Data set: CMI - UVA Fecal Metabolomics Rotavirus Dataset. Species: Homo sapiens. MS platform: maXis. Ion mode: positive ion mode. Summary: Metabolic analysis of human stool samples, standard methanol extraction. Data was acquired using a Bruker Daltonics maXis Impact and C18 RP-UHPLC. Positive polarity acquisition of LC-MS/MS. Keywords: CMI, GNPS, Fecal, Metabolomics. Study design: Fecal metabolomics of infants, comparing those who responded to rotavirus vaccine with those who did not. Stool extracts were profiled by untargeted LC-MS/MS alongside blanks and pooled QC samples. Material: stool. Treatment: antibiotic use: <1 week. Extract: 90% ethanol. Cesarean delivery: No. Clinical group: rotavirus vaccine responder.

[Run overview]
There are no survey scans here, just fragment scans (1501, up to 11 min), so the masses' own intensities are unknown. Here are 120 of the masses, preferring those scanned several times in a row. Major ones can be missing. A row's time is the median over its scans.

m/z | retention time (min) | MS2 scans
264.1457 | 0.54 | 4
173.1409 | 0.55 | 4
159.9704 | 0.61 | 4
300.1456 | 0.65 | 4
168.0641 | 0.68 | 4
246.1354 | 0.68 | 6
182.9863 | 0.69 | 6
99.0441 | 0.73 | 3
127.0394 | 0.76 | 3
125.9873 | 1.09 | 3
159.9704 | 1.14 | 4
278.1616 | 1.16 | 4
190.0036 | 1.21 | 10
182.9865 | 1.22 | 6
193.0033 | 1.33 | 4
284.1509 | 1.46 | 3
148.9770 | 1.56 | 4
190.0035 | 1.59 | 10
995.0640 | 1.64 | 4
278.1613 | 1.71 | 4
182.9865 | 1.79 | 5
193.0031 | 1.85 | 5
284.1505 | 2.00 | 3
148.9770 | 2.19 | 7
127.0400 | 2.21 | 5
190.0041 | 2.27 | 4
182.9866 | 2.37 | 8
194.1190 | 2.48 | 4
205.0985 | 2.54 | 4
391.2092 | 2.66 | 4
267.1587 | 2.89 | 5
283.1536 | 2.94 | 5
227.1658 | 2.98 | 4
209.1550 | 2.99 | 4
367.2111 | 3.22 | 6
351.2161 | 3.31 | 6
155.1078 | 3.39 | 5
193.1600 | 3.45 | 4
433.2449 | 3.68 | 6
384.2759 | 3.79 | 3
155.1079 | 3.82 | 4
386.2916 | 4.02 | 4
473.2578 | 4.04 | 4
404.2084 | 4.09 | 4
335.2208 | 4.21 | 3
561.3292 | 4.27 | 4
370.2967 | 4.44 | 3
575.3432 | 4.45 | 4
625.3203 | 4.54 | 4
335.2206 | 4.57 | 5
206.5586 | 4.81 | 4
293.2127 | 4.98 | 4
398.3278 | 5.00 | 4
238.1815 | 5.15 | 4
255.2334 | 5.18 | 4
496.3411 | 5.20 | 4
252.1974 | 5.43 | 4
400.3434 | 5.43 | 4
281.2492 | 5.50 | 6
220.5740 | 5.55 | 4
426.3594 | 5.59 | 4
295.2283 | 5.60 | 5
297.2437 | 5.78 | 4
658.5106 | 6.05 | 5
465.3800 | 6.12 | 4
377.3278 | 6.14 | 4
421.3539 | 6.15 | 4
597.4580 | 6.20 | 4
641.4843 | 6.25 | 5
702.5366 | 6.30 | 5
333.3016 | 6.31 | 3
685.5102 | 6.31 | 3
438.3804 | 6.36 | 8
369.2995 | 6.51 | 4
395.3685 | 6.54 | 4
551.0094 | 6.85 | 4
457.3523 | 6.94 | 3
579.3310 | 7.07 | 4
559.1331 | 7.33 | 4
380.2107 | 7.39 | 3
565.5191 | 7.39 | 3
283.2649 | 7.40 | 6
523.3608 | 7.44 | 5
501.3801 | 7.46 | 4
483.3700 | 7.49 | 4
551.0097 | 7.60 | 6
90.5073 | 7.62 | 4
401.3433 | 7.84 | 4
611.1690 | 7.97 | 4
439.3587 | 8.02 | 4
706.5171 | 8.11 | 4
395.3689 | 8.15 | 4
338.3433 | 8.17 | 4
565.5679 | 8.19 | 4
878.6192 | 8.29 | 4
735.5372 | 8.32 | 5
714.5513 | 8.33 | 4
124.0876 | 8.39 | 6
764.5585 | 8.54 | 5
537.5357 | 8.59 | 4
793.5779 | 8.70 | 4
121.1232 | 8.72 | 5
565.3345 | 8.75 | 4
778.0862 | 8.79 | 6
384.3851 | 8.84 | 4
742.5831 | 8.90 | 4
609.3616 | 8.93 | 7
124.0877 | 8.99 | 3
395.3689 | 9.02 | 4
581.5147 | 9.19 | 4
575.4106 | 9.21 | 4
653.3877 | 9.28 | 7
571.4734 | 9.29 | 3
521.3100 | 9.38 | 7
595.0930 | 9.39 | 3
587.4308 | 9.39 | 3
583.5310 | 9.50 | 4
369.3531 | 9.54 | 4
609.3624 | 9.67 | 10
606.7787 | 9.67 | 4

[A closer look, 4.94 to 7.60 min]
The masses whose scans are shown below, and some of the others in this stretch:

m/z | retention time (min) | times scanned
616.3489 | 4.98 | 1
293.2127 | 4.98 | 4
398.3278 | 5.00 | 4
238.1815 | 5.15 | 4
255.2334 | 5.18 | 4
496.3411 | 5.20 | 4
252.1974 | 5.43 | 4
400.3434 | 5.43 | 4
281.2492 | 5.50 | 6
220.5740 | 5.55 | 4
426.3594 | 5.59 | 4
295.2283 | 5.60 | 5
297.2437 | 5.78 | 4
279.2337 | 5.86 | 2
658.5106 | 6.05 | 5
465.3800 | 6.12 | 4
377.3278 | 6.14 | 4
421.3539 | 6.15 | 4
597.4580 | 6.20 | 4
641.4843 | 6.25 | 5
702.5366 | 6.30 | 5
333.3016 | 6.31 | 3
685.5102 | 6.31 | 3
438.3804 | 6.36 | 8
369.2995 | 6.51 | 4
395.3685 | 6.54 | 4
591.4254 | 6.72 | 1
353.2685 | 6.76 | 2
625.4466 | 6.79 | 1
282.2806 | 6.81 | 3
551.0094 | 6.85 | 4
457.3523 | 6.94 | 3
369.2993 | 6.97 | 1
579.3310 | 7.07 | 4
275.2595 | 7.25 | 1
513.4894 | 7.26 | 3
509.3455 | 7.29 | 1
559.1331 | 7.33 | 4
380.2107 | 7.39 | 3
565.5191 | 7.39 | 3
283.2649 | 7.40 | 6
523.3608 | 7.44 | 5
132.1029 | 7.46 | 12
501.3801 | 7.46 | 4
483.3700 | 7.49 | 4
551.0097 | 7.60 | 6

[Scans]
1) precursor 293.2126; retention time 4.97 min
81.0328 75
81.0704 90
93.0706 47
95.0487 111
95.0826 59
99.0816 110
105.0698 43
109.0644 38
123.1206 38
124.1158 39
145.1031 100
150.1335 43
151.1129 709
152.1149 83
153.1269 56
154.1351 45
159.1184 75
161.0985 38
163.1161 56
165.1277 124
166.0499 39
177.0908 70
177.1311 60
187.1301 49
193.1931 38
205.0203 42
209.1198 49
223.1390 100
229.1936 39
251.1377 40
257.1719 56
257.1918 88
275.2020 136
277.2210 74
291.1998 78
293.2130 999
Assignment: Peaks explained: 275.2020 C18H27O2+, 257.1918 C18H25O+, 165.1277 C11H17O+, 151.1129 C10H15O+, 99.0816 C6H11O+, 81.0704 C6H9+. Ion formula C18H29O3+; adduct and structure open.

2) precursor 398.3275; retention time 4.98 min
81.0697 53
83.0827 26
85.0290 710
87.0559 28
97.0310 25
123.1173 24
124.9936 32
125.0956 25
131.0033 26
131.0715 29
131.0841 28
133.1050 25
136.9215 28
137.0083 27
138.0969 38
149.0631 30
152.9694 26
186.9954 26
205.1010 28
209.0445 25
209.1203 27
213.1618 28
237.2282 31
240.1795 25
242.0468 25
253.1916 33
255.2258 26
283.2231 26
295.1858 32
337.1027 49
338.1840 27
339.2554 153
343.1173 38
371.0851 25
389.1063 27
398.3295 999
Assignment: Peaks explained: 339.2554 C20H35O4+, 131.0715 C6H11O3+, 85.0290 C4H5O2+, 81.0697 C6H9+. Ion formula C23H44NO4+; adduct and structure open. Likely class: Fatty Acyls.

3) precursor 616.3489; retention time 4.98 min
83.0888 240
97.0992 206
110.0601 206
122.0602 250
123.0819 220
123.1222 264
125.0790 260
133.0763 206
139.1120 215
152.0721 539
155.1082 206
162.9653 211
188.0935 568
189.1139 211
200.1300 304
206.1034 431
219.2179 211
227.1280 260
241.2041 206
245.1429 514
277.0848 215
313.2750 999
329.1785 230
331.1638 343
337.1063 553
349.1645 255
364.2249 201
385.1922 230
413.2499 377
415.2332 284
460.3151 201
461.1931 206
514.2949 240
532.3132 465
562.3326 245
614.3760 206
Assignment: Likely formula C27H54NO12P ([M+H]+, ion C27H55NO12P+). Likely class: Glycerophospholipids. A better scan would help confirm this.
Chance of each structure for C27H54NO12P [M+H]+: CCCCCCCCCCCCCCCC(=O)OCC(O)COP(=O)(O)OCCNCC1(O)OCC(O)C(O)C1O (28%); CCCCCCCCCCCCCCCC(=O)OC(CO)COP(=O)(O)OCCNCC1(O)OCC(O)C(O)C1O (9%); none of these (63%)

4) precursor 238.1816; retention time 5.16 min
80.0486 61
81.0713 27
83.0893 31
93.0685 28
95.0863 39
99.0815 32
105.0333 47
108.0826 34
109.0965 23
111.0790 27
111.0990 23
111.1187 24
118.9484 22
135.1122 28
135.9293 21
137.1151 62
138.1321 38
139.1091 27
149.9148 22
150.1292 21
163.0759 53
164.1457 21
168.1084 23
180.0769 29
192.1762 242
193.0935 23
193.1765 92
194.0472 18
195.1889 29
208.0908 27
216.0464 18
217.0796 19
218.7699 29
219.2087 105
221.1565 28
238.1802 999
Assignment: Precursor loses NH3 to 221.1565, CH2O2 to 192.1762. Fragment formulas: 192.1762 C13H22N+, 105.0333 C7H5O+, 99.0815 C6H11O+, 95.0863 C7H11+. Tentative composition C14H24NO2+.

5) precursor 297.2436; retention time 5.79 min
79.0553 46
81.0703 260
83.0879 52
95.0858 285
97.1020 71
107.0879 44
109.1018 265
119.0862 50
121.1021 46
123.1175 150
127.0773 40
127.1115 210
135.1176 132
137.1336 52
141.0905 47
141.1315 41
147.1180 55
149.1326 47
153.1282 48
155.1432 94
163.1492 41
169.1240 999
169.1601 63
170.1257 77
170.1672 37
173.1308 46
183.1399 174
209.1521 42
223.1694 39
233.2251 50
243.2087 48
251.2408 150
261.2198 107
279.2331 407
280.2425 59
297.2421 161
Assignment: Fragment formulas: 279.2331 C18H31O2+, 169.1240 C10H17O2+, 109.1018 C8H13+, 95.0858 C7H11+. Ion formula C18H33O3+; adduct and structure open.

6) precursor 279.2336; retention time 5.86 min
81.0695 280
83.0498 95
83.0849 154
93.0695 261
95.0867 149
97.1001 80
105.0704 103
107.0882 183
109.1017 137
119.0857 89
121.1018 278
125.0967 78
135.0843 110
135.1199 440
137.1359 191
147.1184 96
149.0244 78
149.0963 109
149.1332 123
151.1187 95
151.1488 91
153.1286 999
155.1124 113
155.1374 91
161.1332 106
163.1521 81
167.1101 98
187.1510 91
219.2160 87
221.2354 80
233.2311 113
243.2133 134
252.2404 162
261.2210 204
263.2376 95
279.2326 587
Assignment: Fragments: 153.1286 C10H17O+, 121.1018 C9H13+, 93.0695 C7H9+, 81.0695 C6H9+. Ion formula C18H31O2+; adduct and structure open.

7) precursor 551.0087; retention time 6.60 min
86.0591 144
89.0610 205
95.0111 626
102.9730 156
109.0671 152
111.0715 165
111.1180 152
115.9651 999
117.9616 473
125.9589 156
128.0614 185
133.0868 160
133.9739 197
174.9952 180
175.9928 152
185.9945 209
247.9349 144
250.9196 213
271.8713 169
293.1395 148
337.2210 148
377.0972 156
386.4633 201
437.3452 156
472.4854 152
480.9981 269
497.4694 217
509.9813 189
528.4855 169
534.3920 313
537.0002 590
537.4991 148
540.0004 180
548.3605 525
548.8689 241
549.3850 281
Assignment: Fragments with one fitting formula: 133.0868 C6H13O3+, 111.1180 C8H15+, 89.0610 C4H9O2+.

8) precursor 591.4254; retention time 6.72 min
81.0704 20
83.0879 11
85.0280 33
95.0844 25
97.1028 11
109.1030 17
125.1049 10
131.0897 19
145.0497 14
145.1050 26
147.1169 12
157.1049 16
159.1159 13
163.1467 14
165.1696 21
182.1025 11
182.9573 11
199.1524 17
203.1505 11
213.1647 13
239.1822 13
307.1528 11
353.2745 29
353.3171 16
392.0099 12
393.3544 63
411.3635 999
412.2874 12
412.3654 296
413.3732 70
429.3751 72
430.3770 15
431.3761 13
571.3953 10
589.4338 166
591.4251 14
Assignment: Peaks explained: 429.3751 C29H49O2+, 411.3635 C29H47O+. Likely formula C35H58O7 ([M+H]+, ion C35H59O7+).
Chance of each structure for C35H58O7 [M+H]+: CCC(CCC(C)C1CCC2C3C(=O)C=C4CC(OC5OC(CO)C(O)C(O)C5O)CCC4(C)C3CCC12C)C(C)C (47%); none of these (53%)

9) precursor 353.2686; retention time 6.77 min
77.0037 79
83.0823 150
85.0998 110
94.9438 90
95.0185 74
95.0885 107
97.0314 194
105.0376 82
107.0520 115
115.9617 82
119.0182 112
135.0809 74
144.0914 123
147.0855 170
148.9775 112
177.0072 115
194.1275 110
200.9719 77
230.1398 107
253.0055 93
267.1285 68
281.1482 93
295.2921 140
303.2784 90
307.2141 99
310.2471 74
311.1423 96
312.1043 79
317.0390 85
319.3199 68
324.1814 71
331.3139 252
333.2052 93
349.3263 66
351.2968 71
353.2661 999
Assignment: Tentative composition C19H38NaO4+. This ion alone may not settle the call. Some main peaks are unassigned, so the spectrum may be mixed.

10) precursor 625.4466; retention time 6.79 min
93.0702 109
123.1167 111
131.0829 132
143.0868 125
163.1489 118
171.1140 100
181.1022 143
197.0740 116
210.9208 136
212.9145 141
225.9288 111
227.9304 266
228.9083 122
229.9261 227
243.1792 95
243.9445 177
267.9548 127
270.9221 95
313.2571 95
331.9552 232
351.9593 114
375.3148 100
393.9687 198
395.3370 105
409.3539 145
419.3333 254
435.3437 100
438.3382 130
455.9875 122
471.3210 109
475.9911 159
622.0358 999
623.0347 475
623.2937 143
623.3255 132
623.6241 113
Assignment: Fragments with one fitting formula: 163.1489 C12H19+, 143.0868 C11H11+, 123.1167 C9H15+, 93.0702 C7H9+.

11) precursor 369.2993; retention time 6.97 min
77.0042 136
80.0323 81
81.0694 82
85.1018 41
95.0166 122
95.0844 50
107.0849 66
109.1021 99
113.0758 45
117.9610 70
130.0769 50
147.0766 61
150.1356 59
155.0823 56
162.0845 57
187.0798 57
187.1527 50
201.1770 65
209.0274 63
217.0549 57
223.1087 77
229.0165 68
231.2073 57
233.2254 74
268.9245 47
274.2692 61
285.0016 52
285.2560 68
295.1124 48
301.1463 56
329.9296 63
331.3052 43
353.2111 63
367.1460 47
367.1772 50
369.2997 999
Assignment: Fragments with one fitting formula: 147.0766 C5H11N2O3+, 109.1021 C8H13+, 85.1018 C6H13+.

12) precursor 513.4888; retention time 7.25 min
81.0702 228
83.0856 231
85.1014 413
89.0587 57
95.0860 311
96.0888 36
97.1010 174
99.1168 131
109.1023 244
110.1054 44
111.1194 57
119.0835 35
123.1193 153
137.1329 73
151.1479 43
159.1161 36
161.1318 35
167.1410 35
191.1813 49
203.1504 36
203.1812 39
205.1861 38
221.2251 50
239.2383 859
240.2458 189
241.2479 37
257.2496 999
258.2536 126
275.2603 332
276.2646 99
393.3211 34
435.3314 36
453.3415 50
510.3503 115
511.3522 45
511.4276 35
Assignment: Fragments: 257.2496 C16H33O2+, 239.2383 C16H31O+, 85.1014 C6H13+. Ion formula C32H65O4+; adduct and structure open.

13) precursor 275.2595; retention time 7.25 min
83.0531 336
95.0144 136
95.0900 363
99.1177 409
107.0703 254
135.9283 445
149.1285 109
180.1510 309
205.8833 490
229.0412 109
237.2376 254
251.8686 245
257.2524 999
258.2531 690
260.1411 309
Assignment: Ion formula C16H35O3+; adduct and structure open. May be an in-source fragment.

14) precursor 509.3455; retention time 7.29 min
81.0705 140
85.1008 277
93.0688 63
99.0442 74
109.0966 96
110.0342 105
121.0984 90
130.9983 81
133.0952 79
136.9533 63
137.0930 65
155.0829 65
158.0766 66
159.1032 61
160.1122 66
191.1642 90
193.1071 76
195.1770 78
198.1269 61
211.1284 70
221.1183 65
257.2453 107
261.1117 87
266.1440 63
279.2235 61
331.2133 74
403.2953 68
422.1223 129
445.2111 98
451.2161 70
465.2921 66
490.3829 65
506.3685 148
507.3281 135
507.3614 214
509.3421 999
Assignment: Fragments with one fitting formula: 160.1122 C11H14N+, 159.1032 C8H15O3+, 85.1008 C6H13+, 81.0705 C6H9+.

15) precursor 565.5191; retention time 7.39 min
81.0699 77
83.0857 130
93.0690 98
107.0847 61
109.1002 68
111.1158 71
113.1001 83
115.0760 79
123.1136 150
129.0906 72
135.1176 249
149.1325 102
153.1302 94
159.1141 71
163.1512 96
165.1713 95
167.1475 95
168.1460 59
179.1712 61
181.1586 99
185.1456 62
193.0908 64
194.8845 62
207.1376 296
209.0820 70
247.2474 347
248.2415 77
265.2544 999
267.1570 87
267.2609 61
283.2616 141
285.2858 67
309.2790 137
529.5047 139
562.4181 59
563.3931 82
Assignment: Fragment formulas: 309.2790 C20H37O2+, 265.2544 C18H33O+, 135.1176 C10H15+. Ion formula C36H69O4+; adduct and structure open. Likely class: Fatty Acyls.

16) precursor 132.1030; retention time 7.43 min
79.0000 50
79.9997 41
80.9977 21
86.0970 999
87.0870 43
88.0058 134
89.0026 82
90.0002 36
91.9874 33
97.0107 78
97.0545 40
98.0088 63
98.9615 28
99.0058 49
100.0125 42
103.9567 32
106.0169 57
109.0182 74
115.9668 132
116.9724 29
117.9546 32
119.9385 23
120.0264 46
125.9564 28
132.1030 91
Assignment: Likely formula C6H13NO2 ([M+H]+, ion C6H14NO2+). Likely class: Carboxylic acids and derivatives.
Chance of each structure for C6H13NO2 [M+H]+: Leucine, CC(C)CC(N)C(=O)O (13%); Isoleucine, CCC(C)C(N)C(=O)O (6%); Norleucine, CCCCC(N)C(=O)O (4%); none of these (77%)

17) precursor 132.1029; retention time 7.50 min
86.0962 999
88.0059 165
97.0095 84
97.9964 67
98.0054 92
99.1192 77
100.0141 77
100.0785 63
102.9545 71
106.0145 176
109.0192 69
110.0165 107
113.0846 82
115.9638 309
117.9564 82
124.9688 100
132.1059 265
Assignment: Likely formula C6H13NO2 ([M+H]+, ion C6H14NO2+). Likely class: Carboxylic acids and derivatives.
Chance of each structure for C6H13NO2 [M+H]+: Leucine, CC(C)CC(N)C(=O)O (50%); Isoleucine, CCC(C)C(N)C(=O)O (7%); none of these (43%)

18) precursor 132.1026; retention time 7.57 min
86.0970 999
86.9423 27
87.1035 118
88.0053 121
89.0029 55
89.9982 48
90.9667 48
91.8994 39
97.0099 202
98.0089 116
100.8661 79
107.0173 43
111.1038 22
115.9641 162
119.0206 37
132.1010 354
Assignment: Likely formula C6H13NO2 ([M+H]+, ion C6H14NO2+). Likely class: Carboxylic acids and derivatives.
Chance of each structure for C6H13NO2 [M+H]+: Leucine, CC(C)CC(N)C(=O)O (13%); Isoleucine, CCC(C)C(N)C(=O)O (6%); Norleucine, CCCCC(N)C(=O)O (4%); none of these (77%)

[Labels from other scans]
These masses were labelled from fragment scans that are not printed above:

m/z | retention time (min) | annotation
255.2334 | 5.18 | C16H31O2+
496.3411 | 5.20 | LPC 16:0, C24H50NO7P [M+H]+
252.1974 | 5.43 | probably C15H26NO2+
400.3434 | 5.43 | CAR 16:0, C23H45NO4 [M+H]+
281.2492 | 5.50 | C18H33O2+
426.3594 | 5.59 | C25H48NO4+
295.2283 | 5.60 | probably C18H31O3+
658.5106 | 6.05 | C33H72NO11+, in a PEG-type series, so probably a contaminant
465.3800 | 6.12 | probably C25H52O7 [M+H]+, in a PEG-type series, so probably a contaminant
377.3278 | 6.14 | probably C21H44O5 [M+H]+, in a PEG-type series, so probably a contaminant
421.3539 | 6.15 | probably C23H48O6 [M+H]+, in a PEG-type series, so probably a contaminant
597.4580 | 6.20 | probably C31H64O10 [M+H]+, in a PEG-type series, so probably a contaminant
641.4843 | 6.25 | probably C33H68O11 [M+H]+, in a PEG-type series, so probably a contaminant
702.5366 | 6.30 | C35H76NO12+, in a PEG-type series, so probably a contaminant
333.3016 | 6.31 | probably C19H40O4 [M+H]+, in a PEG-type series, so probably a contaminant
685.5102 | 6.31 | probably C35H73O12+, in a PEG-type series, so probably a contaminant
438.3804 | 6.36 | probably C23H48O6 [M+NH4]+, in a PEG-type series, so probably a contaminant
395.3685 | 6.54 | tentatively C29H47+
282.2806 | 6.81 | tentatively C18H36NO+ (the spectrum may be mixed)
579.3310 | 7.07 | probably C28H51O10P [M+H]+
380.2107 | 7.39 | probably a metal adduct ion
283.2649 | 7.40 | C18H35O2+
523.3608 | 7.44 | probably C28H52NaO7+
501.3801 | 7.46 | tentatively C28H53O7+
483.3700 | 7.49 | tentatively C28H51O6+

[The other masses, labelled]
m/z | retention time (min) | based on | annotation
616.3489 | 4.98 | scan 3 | probably C27H54NO12P [M+H]+
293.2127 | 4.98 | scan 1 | C18H29O3+
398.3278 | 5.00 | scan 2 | C23H44NO4+
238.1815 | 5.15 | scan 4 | tentatively C14H24NO2+
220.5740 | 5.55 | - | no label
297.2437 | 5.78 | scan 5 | C18H33O3+
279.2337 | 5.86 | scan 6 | C18H31O2+
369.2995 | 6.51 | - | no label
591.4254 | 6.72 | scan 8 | probably C35H58O7 [M+H]+
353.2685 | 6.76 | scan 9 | tentatively C19H38NaO4+ (the spectrum may be mixed)
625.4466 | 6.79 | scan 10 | no label
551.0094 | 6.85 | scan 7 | no label
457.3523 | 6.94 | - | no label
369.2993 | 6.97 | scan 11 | no label
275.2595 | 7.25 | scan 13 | probably C16H35O3+
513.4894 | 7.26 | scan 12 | C32H65O4+
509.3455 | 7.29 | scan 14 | no label
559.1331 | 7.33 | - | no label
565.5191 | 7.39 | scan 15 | C36H69O4+
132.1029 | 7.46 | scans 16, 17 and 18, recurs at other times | probably C6H13NO2 [M+H]+ (perhaps background, or a peak's tail)
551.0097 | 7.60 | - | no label